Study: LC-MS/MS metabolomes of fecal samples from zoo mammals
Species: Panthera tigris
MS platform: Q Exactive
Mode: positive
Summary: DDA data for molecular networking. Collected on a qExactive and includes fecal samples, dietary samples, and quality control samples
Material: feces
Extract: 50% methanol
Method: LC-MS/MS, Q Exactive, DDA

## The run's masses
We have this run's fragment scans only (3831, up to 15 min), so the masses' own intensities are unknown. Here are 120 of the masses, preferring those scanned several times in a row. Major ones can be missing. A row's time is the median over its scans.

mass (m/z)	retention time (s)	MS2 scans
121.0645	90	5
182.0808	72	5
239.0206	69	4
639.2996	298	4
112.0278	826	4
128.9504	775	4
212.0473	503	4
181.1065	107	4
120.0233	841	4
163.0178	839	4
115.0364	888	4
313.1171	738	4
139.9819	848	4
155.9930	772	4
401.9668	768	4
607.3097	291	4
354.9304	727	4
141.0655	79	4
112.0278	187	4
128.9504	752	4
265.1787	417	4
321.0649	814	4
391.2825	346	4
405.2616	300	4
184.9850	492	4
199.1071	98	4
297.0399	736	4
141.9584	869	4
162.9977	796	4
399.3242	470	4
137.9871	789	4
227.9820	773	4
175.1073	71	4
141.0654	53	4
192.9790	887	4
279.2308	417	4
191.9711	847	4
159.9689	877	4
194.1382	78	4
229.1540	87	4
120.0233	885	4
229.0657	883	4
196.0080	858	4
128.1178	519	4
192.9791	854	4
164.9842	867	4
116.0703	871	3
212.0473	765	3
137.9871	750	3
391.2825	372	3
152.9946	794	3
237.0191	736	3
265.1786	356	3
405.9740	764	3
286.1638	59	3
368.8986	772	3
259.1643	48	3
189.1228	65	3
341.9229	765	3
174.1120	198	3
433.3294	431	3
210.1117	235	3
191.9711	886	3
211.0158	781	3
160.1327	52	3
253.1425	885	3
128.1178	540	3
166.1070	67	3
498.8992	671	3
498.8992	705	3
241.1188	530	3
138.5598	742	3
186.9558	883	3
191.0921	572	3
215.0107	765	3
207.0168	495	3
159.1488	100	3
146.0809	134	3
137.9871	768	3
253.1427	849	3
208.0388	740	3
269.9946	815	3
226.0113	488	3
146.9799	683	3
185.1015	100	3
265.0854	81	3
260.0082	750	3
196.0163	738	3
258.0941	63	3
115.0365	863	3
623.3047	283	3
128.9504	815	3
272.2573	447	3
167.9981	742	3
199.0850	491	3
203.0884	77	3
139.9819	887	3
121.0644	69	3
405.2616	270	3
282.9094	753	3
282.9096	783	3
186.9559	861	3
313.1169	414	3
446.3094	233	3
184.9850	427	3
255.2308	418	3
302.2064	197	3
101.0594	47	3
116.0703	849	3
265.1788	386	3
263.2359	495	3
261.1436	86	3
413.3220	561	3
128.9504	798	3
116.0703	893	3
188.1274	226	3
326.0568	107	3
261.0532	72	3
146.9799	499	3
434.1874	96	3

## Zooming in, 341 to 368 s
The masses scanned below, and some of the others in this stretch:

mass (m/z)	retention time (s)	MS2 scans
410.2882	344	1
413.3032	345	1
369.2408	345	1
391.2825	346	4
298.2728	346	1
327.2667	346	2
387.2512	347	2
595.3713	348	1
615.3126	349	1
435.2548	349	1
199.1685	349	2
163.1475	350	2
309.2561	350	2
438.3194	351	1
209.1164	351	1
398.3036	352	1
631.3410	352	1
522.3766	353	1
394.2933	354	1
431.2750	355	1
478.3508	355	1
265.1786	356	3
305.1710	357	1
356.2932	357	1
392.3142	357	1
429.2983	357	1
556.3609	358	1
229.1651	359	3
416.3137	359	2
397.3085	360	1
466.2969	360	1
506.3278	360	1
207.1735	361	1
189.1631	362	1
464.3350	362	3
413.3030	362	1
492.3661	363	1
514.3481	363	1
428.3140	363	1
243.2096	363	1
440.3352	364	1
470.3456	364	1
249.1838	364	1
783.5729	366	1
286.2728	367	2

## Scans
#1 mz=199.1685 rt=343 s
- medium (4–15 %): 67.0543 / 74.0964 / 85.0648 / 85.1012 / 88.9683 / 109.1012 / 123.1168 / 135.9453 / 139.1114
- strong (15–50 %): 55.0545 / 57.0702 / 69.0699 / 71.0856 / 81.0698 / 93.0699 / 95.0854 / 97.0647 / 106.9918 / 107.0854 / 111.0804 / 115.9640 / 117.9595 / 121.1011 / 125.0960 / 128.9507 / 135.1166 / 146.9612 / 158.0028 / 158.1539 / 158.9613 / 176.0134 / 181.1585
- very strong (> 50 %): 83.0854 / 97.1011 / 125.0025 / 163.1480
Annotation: Composition C12H23O2+; not identified further.
Peaks: 55.0545 C4H7+; 57.0702 C4H9+; 67.0543 C5H7+; 69.0699 C5H9+; 71.0856 C5H11+; 81.0698 C6H9+; 83.0854 C6H11+; 85.0648 C5H9O+; 85.1012 C6H13+; 93.0699 C7H9+; 95.0854 C7H11+; 97.0647 C6H9O+; 97.1011 C7H13+; 107.0854 C8H11+; 109.1012 C8H13+; 111.0804 C7H11O+; 121.1011 C9H13+; 123.1168 C9H15+; 125.0960 C8H13O+; 135.1166 C10H15+; 139.1114 C9H15O+; 163.1480 C12H19+; 181.1585 C12H21O+

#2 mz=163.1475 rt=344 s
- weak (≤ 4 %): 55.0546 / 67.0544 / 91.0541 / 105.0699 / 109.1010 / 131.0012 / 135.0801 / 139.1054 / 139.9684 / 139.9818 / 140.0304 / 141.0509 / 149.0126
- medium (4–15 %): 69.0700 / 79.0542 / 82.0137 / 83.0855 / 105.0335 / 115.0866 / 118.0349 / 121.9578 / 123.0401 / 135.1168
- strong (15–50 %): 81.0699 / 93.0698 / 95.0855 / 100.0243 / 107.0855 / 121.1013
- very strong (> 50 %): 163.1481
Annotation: Composition C12H19+; not identified further.
Peaks: 55.0546 C4H7+; 67.0544 C5H7+; 69.0700 C5H9+; 79.0542 C6H7+; 81.0699 C6H9+; 83.0855 C6H11+; 93.0698 C7H9+; 95.0855 C7H11+; 107.0855 C8H11+; 121.1013 C9H13+; 135.1168 C10H15+; 163.1481 C12H19+ precursor

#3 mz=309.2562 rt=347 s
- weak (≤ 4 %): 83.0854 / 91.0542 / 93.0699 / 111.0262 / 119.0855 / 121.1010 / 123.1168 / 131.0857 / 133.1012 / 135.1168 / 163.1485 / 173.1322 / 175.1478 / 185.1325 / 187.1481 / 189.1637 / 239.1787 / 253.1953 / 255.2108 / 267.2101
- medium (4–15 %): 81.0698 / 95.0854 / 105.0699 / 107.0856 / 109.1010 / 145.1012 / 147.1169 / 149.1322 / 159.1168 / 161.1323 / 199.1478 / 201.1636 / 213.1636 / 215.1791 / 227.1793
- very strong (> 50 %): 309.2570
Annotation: Composition C23H33+; not identified further. May be an in-source fragment.
Peaks: 81.0698 C6H9+; 83.0854 C6H11+; 91.0542 C7H7+; 93.0699 C7H9+; 95.0854 C7H11+; 105.0699 C8H9+; 107.0856 C8H11+; 109.1010 C8H13+; 119.0855 C9H11+; 121.1010 C9H13+; 123.1168 C9H15+; 131.0857 C10H11+; 133.1012 C10H13+; 135.1168 C10H15+; 145.1012 C11H13+; 147.1169 C11H15+; 149.1322 C11H17+; 159.1168 C12H15+; 161.1323 C12H17+; 163.1485 C12H19+; 173.1322 C13H17+; 175.1478 C13H19+; 185.1325 C14H17+; 187.1481 C14H19+; 189.1637 C14H21+; 199.1478 C15H19+; 201.1636 C15H21+; 213.1636 C16H21+; 215.1791 C16H23+; 227.1793 C17H23+; 239.1787 C18H23+; 253.1953 C19H25+; 255.2108 C19H27+; 267.2101 C20H27+; 309.2570 C23H33+ precursor

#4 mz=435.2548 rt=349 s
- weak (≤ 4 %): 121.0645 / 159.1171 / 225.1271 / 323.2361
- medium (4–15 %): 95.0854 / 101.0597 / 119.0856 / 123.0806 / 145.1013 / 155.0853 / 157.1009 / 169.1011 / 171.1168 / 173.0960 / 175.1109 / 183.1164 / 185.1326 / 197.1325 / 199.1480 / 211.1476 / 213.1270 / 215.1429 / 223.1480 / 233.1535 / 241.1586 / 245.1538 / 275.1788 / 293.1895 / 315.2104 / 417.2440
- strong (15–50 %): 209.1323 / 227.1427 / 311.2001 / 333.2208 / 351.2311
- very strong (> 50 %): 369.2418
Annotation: Ranked ion formulas (unconfirmed): C25H39O4S+ 0.54. Under C25H39O4S+: peaks explained: 369.2418 C24H33O3+, 351.2311 C24H31O2+, 333.2208 C24H29O+, 315.2104 C24H27+, 311.2001 C21H27O2+, 245.1538 C16H21O2+, 241.1586 C17H21O+, 233.1535 C15H21O2+, 227.1427 C16H19O+, 223.1480 C17H19+, 215.1429 C15H19O+, 213.1270 C15H17O+, 211.1476 C16H19+, 209.1323 C16H17+, 199.1480 C15H19+, 197.1325 C15H17+, 185.1326 C14H17+, 183.1164 C14H15+, 175.1109 C12H15O+, 173.0960 C12H13O+, 171.1168 C13H15+, 169.1011 C13H13+, 157.1009 C12H13+, 155.0853 C12H11+, 145.1013 C11H13+, 123.0806 C8H11O+, 119.0856 C9H11+, 101.0597 C5H9O2+, 95.0854 C7H11+.

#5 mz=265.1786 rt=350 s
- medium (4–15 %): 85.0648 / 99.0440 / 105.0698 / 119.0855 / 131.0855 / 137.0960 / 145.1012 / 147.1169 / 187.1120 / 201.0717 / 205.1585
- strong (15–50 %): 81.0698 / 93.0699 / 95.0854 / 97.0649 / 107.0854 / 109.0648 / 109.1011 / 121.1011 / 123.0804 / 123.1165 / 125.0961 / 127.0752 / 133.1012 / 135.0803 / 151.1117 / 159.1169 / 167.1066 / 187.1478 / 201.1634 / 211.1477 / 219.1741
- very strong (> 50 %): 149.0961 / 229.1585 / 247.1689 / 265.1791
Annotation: Composition C16H25O3+; not identified further.
Peaks: 81.0698 C6H9+; 85.0648 C5H9O+; 93.0699 C7H9+; 95.0854 C7H11+; 97.0649 C6H9O+; 99.0440 C5H7O2+; 105.0698 C8H9+; 107.0854 C8H11+; 109.0648 C7H9O+; 109.1011 C8H13+; 119.0855 C9H11+; 121.1011 C9H13+; 123.0804 C8H11O+; 123.1165 C9H15+; 125.0961 C8H13O+; 127.0752 C7H11O2+; 131.0855 C10H11+; 133.1012 C10H13+; 135.0803 C9H11O+; 137.0960 C9H13O+; 145.1012 C11H13+; 147.1169 C11H15+; 149.0961 C10H13O+; 151.1117 C10H15O+; 159.1169 C12H15+; 167.1066 C10H15O2+; 187.1120 C13H15O+; 187.1478 C14H19+; 201.1634 C15H21+; 205.1585 C14H21O+; 211.1477 C16H19+; 219.1741 C15H23O+; 229.1585 C16H21O+; 247.1689 C16H23O2+; 265.1791 C16H25O3+ precursor

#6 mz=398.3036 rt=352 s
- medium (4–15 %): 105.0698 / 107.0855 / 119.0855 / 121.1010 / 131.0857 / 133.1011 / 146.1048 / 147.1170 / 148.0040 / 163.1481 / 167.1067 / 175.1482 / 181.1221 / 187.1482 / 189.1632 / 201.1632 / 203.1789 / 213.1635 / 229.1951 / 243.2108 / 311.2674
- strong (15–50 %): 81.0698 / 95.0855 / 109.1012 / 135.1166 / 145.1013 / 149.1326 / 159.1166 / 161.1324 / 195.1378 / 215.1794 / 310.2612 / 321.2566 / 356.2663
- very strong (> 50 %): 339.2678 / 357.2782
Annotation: Ion formula probably C26H40NO2+.
Ranked candidates for C26H43NO4 [M+H-2H2O]+: 10% CC(=O)NC1CC2CC(O)CCC2(C)C2CCC3(C)C(C(C)CCC(=O)O)CCC3C12; 7% CC(=O)NC1CCC2(C)C(C1)CC(O)C1C2CCC2(C)C(C(C)CCC(=O)O)CCC12 (in silico); 83% something else
Peaks: 81.0698 C6H9+; 95.0855 C7H11+; 105.0698 C8H9+; 107.0855 C8H11+; 109.1012 C8H13+; 119.0855 C9H11+; 121.1010 C9H13+; 131.0857 C10H11+; 133.1011 C10H13+; 135.1166 C10H15+; 145.1013 C11H13+; 147.1170 C11H15+; 149.1326 C11H17+; 159.1166 C12H15+; 161.1324 C12H17+; 163.1481 C12H19+; 167.1067 C10H15O2+; 175.1482 C13H19+; 181.1221 C11H17O2+; 187.1482 C14H19+; 189.1632 C14H21+; 195.1378 C12H19O2+; 201.1632 C15H21+; 203.1789 C15H23+; 213.1635 C16H21+; 215.1794 C16H23+; 229.1951 C17H25+; 243.2108 C18H27+; 321.2566 C24H33+; 339.2678 C24H35O+; 357.2782 C24H37O2+

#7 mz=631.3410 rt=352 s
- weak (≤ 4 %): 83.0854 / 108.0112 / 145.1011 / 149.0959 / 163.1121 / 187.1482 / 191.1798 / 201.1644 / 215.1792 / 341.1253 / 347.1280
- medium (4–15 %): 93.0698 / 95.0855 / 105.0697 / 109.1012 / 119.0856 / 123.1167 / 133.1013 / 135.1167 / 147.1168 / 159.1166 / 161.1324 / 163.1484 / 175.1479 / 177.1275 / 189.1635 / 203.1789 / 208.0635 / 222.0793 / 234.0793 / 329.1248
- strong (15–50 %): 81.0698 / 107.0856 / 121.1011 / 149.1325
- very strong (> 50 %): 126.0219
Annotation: Fragments with one fitting formula: 163.1484 C12H19+, 161.1324 C12H17+, 159.1166 C12H15+, 149.1325 C11H17+, 147.1168 C11H15+, 135.1167 C10H15+, 133.1013 C10H13+, 123.1167 C9H15+, 121.1011 C9H13+, 119.0856 C9H11+, 109.1012 C8H13+, 107.0856 C8H11+, 105.0697 C8H9+, 95.0855 C7H11+, 93.0698 C7H9+, 81.0698 C6H9+.

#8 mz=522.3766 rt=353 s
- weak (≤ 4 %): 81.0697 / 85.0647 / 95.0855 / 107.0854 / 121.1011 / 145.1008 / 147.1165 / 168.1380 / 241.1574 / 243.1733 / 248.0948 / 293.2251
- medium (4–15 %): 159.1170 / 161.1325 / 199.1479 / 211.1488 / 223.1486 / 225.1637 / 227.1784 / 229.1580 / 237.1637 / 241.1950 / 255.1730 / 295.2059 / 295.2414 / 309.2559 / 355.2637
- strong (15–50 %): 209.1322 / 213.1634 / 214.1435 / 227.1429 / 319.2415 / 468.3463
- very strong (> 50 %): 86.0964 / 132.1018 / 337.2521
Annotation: [M+H]+ of C30H51NO6: Leucocholic acid, CC(C)CC(NC(=O)CCC(C)C1CCC2C3C(O)CC4CC(O)CCC4(C)C3CC(O)C12C)C(=O)O, or an isomer much like it.
Ranked candidates for C30H51NO6 [M+H]+: 8% Leucocholic acid, CC(C)CC(NC(=O)CCC(C)C1CCC2C3C(O)CC4CC(O)CCC4(C)C3CC(O)C12C)C(=O)O; 6% Ile-CA, CCC(C)C(NC(=O)CCC(C)C1CCC2C3C(O)CC4CC(O)CCC4(C)C3CC(O)C12C)C(=O)O; 6% CC(CCC(=O)NCCCCCC(=O)O)C1CCC2C3C(O)CC4CC(O)CCC4(C)C3CC(O)C12C; 3% CCC(C)C(NC(=O)CCC(C)C1CCC2C3CC(O)C4CC(O)CCC4(C)C3CC(O)C12C)C(=O)O; 3% COC(=O)C(NC(=O)CCC(C)C1CCC2C3C(O)CC4CC(O)CCC4(C)C3CC(O)C12C)C(C)C; 74% something else
Peaks: 86.0964 C5H12N+; 132.1018 C6H14NO2+; 159.1170 C12H15+; 161.1325 C12H17+; 199.1479 C15H19+; 209.1322 C16H17+; 211.1488 C16H19+; 213.1634 C16H21+; 214.1435 C11H20NO3+; 223.1486 C17H19+; 225.1637 C17H21+; 227.1429 C16H19O+; 227.1784 C17H23+; 229.1580 C16H21O+; 237.1637 C18H21+; 241.1950 C18H25+; 468.3463 C30H46NO3+

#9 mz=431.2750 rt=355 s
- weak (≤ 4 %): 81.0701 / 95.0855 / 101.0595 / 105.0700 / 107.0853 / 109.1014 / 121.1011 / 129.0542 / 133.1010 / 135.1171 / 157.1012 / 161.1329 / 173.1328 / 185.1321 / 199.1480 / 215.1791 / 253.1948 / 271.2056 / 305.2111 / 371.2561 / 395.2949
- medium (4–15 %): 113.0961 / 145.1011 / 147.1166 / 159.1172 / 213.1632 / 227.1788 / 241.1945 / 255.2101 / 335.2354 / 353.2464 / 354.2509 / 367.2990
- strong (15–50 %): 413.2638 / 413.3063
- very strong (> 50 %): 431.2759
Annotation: Ion formula probably C24H40NaO5+.

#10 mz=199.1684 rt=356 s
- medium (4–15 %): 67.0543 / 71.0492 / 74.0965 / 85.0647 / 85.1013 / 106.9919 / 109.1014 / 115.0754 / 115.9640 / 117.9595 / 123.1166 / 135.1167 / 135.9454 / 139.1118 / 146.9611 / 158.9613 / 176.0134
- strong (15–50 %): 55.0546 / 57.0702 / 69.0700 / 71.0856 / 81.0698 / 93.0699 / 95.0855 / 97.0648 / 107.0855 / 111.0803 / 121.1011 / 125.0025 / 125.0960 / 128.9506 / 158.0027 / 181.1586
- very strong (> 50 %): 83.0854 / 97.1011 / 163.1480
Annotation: Composition C12H23O2+; not identified further.
Ranked candidates: 9% 5-Dodecanolide, CCCCCCCC1CCCC(=O)O1 as [M+H]+; 6% 3-hydroxylauric acid, CCCCCCCCCC(O)CC(=O)O as [M+H-H2O]+; 4% 12-Hydroxy lauric acid, O=C(O)CCCCCCCCCCCO as [M+H-H2O]+; 81% something else
Peaks: 55.0546 C4H7+; 57.0702 C4H9+; 67.0543 C5H7+; 69.0700 C5H9+; 71.0492 C4H7O+; 71.0856 C5H11+; 81.0698 C6H9+; 83.0854 C6H11+; 85.0647 C5H9O+; 85.1013 C6H13+; 93.0699 C7H9+; 95.0855 C7H11+; 97.0648 C6H9O+; 97.1011 C7H13+; 107.0855 C8H11+; 109.1014 C8H13+; 111.0803 C7H11O+; 115.0754 C6H11O2+; 121.1011 C9H13+; 123.1166 C9H15+; 125.0960 C8H13O+; 135.1167 C10H15+; 139.1118 C9H15O+; 163.1480 C12H19+; 181.1586 C12H21O+

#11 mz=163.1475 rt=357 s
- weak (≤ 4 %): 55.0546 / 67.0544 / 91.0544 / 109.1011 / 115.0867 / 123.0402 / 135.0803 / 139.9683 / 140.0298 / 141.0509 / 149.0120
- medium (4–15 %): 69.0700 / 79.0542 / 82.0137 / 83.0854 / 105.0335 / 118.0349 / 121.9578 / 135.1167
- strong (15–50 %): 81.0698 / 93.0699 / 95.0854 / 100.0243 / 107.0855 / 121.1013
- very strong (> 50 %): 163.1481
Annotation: Composition C12H19+; not identified further.
Peaks: 67.0544 C5H7+; 69.0700 C5H9+; 79.0542 C6H7+; 81.0698 C6H9+; 83.0854 C6H11+; 93.0699 C7H9+; 95.0854 C7H11+; 107.0855 C8H11+; 121.1013 C9H13+; 135.1167 C10H15+; 163.1481 C12H19+ precursor

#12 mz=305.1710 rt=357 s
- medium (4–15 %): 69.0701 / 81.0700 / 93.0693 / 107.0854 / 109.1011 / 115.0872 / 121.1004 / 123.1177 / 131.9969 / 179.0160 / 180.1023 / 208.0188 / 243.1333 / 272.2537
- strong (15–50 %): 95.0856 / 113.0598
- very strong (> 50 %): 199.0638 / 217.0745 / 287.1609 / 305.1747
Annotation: Mass differences fit H2O to 287.1609. Fragments with one fitting formula: 113.0598 C6H9O2+, 109.1011 C8H13+, 107.0854 C8H11+, 95.0856 C7H11+, 93.0693 C7H9+, 81.0700 C6H9+, 69.0701 C5H9+.

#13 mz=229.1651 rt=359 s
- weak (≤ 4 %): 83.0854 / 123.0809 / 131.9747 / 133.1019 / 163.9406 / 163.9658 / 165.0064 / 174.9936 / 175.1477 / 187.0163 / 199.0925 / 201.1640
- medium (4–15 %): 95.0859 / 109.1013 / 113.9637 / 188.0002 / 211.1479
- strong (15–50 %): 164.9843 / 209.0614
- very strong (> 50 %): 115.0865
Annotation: Composition C10H21N4O2+; not identified further.
Peaks: 95.0859 C7H11+; 109.1013 C8H13+; 115.0865 C5H11N2O+

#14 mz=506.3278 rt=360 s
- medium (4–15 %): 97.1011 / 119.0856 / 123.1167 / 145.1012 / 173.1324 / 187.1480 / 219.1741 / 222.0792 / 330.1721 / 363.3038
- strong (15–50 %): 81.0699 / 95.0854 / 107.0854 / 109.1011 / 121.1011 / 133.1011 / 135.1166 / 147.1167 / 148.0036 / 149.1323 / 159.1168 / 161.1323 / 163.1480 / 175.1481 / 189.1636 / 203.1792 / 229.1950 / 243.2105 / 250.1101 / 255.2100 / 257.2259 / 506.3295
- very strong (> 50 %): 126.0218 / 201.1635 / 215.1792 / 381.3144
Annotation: Tentatively 3alpha,7alpha-dihydroxy-5beta-cholestan-26-oyl taurine, CC(CCCC(C)C1CCC2C3C(O)CC4CC(O)CCC4(C)C3CCC12C)C(=O)NCCS(=O)(=O)O or a related isomer (C29H51NO6S, [M+H-2H2O]+).
Ranked candidates for C29H51NO6S [M+H-2H2O]+: 48% 3alpha,7alpha-dihydroxy-5beta-cholestan-26-oyl taurine, CC(CCCC(C)C1CCC2C3C(O)CC4CC(O)CCC4(C)C3CCC12C)C(=O)NCCS(=O)(=O)O; 52% something else
Peaks: 81.0699 C6H9+; 95.0854 C7H11+; 97.1011 C7H13+; 107.0854 C8H11+; 109.1011 C8H13+; 119.0856 C9H11+; 121.1011 C9H13+; 123.1167 C9H15+; 126.0218 C2H8NO3S+; 133.1011 C10H13+; 135.1166 C10H15+; 145.1012 C11H13+; 147.1167 C11H15+; 149.1323 C11H17+; 159.1168 C12H15+; 161.1323 C12H17+; 163.1480 C12H19+; 173.1324 C13H17+; 175.1481 C13H19+; 187.1480 C14H19+; 189.1636 C14H21+; 201.1635 C15H21+; 203.1792 C15H23+; 215.1792 C16H23+; 219.1741 C15H23O+; 222.0792 C8H16NO4S+; 229.1950 C17H25+; 243.2105 C18H27+; 250.1101 C10H20NO4S+; 255.2100 C19H27+; 257.2259 C19H29+; 330.1721 C16H28NO4S+; 363.3038 C27H39+; 381.3144 C27H41O+; 506.3295 C29H48NO4S+ precursor

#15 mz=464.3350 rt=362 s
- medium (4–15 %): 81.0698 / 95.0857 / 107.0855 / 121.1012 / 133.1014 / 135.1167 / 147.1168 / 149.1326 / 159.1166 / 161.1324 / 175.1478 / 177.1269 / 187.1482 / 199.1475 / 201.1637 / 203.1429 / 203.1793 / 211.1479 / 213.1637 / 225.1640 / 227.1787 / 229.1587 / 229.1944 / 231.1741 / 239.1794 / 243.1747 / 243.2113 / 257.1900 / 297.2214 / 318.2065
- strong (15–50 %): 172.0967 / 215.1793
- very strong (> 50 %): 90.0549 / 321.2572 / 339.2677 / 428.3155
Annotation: C27H45NO5, seen as [M+H]+. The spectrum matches Ala-DCA, CC(NC(=O)CCC(C)C1CCC2C3CCC4CC(O)CCC4(C)C3CC(O)C12C)C(=O)O (MSI level 2). The spectrum does not separate it from Alanine conjugated chenodeoxycholic acid (CC(NC(=O)CCC(C)C1CCC2C3C(O)CC4CC(O)CCC4(C)C3CCC12C)C(=O)O).
Peaks: 81.0698 C6H9+; 90.0549 C3H8NO2+; 95.0857 C7H11+; 107.0855 C8H11+; 121.1012 C9H13+; 133.1014 C10H13+; 135.1167 C10H15+; 147.1168 C11H15+; 149.1326 C11H17+; 159.1166 C12H15+; 161.1324 C12H17+; 172.0967 C8H14NO3+; 175.1478 C13H19+; 177.1269 C12H17O+; 187.1482 C14H19+; 199.1475 C15H19+; 201.1637 C15H21+; 203.1429 C14H19O+; 203.1793 C15H23+; 211.1479 C16H19+; 213.1637 C16H21+; 215.1793 C16H23+; 225.1640 C17H21+; 227.1787 C17H23+; 229.1587 C16H21O+; 229.1944 C17H25+; 239.1794 C18H23+; 243.1747 C17H23O+; 243.2113 C18H27+; 257.1900 C18H25O+; 321.2572 C24H33+; 339.2677 C24H35O+; 428.3155 C27H42NO3+

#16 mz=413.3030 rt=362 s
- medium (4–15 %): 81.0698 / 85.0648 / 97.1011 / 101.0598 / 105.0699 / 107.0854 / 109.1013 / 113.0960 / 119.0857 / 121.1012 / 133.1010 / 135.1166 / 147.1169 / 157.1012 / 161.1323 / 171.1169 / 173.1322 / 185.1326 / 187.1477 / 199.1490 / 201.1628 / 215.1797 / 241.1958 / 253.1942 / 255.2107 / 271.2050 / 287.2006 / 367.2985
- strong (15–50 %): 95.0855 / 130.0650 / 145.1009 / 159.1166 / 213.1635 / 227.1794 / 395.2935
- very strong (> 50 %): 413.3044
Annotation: Composition C27H41O3+; not identified further.
Ranked candidates: 6% CC(CCCC(C)(O)C(=O)O)C1CCC2C3C(O)CC4CC(=O)CCC4(C)C3CCC12C as [M+H-2H2O]+ (in silico); 5% Calcipotriol, C=C1C(=CC=C2CCCC3(C)C2CCC3C(C)C=CC(O)C2CC2)CC(O)CC1O as [M+H]+; 3% CC(C=CCC(C)C1CCC2C3C(O)CC4CC(O)CCC4(C)C3CC(O)C12C)C(=O)O as [M+H-2H2O]+; 86% something else
Peaks: 81.0698 C6H9+; 85.0648 C5H9O+; 95.0855 C7H11+; 97.1011 C7H13+; 101.0598 C5H9O2+; 105.0699 C8H9+; 107.0854 C8H11+; 109.1013 C8H13+; 113.0960 C7H13O+; 119.0857 C9H11+; 121.1012 C9H13+; 133.1010 C10H13+; 135.1166 C10H15+; 145.1009 C11H13+; 147.1169 C11H15+; 157.1012 C12H13+; 159.1166 C12H15+; 161.1323 C12H17+; 171.1169 C13H15+; 173.1322 C13H17+; 185.1326 C14H17+; 187.1477 C14H19+; 201.1628 C15H21+; 213.1635 C16H21+; 215.1797 C16H23+; 227.1794 C17H23+; 241.1958 C18H25+; 253.1942 C19H25+; 255.2107 C19H27+; 271.2050 C19H27O+; 287.2006 C19H27O2+; 367.2985 C26H39O+; 395.2935 C27H39O2+; 413.3044 C27H41O3+ precursor

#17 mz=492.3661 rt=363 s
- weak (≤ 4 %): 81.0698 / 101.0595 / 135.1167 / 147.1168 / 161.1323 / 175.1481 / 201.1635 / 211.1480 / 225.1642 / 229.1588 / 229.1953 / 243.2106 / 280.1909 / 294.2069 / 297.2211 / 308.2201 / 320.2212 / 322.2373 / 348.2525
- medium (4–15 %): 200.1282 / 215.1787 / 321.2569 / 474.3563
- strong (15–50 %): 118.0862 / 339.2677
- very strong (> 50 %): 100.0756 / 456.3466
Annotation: Likely Val-DCA, CC(C)C(NC(=O)CCC(C)C1CCC2C3CCC4CC(O)CCC4(C)C3CC(O)C12C)C(=O)O or a close isomer (C29H49NO5, [M+H]+). Likely class: Steroids and steroid derivatives.
Peaks: 100.0756 C5H10NO+; 118.0862 C5H12NO2+; 200.1282 C10H18NO3+; 215.1787 C16H23+; 456.3466 C29H46NO3+; 474.3563 C29H48NO4+

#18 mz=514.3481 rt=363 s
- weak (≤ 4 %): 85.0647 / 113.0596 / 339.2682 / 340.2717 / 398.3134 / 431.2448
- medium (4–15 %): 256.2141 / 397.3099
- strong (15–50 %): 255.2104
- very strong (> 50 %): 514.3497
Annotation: Appears at about the same time as scan 17, and together they fit one molecule, C29H49NO5, as [M+H]+ there and [M+Na]+ here. Tentatively Val-DCA, CC(C)C(NC(=O)CCC(C)C1CCC2C3CCC4CC(O)CCC4(C)C3CC(O)C12C)C(=O)O or a related isomer (C29H49NO5, [M+Na]+). This ion alone may not settle the call.
Peaks: 85.0647 C5H9O+; 113.0596 C6H9O2+; 255.2104 C19H27+; 339.2682 C24H35O+; 397.3099 C27H41O2+; 514.3497 C29H49NNaO5+ precursor

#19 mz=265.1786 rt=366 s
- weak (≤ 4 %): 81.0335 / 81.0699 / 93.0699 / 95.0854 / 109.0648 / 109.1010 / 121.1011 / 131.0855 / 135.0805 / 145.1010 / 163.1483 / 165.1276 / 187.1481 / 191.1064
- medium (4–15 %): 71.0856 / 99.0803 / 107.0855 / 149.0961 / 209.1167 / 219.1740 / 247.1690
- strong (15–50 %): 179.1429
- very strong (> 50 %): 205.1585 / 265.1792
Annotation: Composition C16H25O3+; not identified further.
Peaks: 71.0856 C5H11+; 99.0803 C6H11O+; 107.0855 C8H11+; 149.0961 C10H13O+; 179.1429 C12H19O+; 205.1585 C14H21O+; 209.1167 C12H17O3+; 219.1740 C15H23O+; 247.1690 C16H23O2+; 265.1792 C16H25O3+ precursor

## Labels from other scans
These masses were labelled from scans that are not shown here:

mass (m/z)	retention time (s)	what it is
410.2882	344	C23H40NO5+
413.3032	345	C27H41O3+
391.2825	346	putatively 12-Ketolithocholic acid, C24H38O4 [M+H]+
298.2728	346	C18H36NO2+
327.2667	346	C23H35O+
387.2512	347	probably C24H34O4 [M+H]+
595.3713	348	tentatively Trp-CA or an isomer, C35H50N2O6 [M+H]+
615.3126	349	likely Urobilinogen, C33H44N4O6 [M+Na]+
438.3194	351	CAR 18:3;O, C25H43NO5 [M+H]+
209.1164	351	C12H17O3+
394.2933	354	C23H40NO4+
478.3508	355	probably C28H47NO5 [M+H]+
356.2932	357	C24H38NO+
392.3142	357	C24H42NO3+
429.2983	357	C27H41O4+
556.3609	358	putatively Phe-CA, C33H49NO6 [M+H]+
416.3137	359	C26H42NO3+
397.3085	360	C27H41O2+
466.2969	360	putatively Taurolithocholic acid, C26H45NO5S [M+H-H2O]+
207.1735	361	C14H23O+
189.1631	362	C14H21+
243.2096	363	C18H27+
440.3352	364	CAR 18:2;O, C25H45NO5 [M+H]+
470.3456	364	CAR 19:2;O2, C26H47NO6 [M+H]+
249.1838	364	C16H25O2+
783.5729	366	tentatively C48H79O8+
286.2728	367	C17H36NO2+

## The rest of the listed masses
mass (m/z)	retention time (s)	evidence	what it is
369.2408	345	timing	probably [M+H-H2O]+ of the molecule that gives 387.2512 (C24H34O4)
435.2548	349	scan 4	unknown
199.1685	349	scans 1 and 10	C12H23O2+
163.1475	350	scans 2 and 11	C12H19+
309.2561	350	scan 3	probably C23H33+
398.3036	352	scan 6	tentatively C26H40NO2+
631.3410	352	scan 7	unknown
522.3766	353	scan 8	Leucocholic acid or an isomer, C30H51NO6 [M+H]+
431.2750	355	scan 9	tentatively C24H40NaO5+
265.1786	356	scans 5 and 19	C16H25O3+
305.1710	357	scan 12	unknown
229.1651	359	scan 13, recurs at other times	C10H21N4O2+ (perhaps background, or a peak's tail)
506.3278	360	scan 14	tentatively 3alpha,7alpha-dihydroxy-5beta-cholestan-26-oyl taurine or an isomer, C29H51NO6S [M+H-2H2O]+
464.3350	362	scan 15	putatively Ala-DCA or an isomer, C27H45NO5 [M+H]+
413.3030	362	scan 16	C27H41O3+
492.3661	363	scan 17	likely Val-DCA or an isomer, C29H49NO5 [M+H]+
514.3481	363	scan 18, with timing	probably [M+Na]+ of the molecule that gives 492.3661 (likely Val-DCA or an isomer)
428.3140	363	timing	probably [M+H-2H2O]+ of the molecule that gives 464.3350 (putatively Ala-DCA or an isomer)

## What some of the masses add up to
- At 347 s, 2 masses probably come from one molecule, C24H34O4: 387.2512 [M+H]+ and 369.2408 [M+H-H2O]+.
- At 362 s, 2 masses probably come from one molecule, putatively Ala-DCA or an isomer (C27H45NO5): 464.3350 [M+H]+ and 428.3140 [M+H-2H2O]+.
- At 363 s, 2 masses probably come from one molecule, likely Val-DCA or an isomer (C29H49NO5): 492.3661 [M+H]+ and 514.3481 [M+Na]+.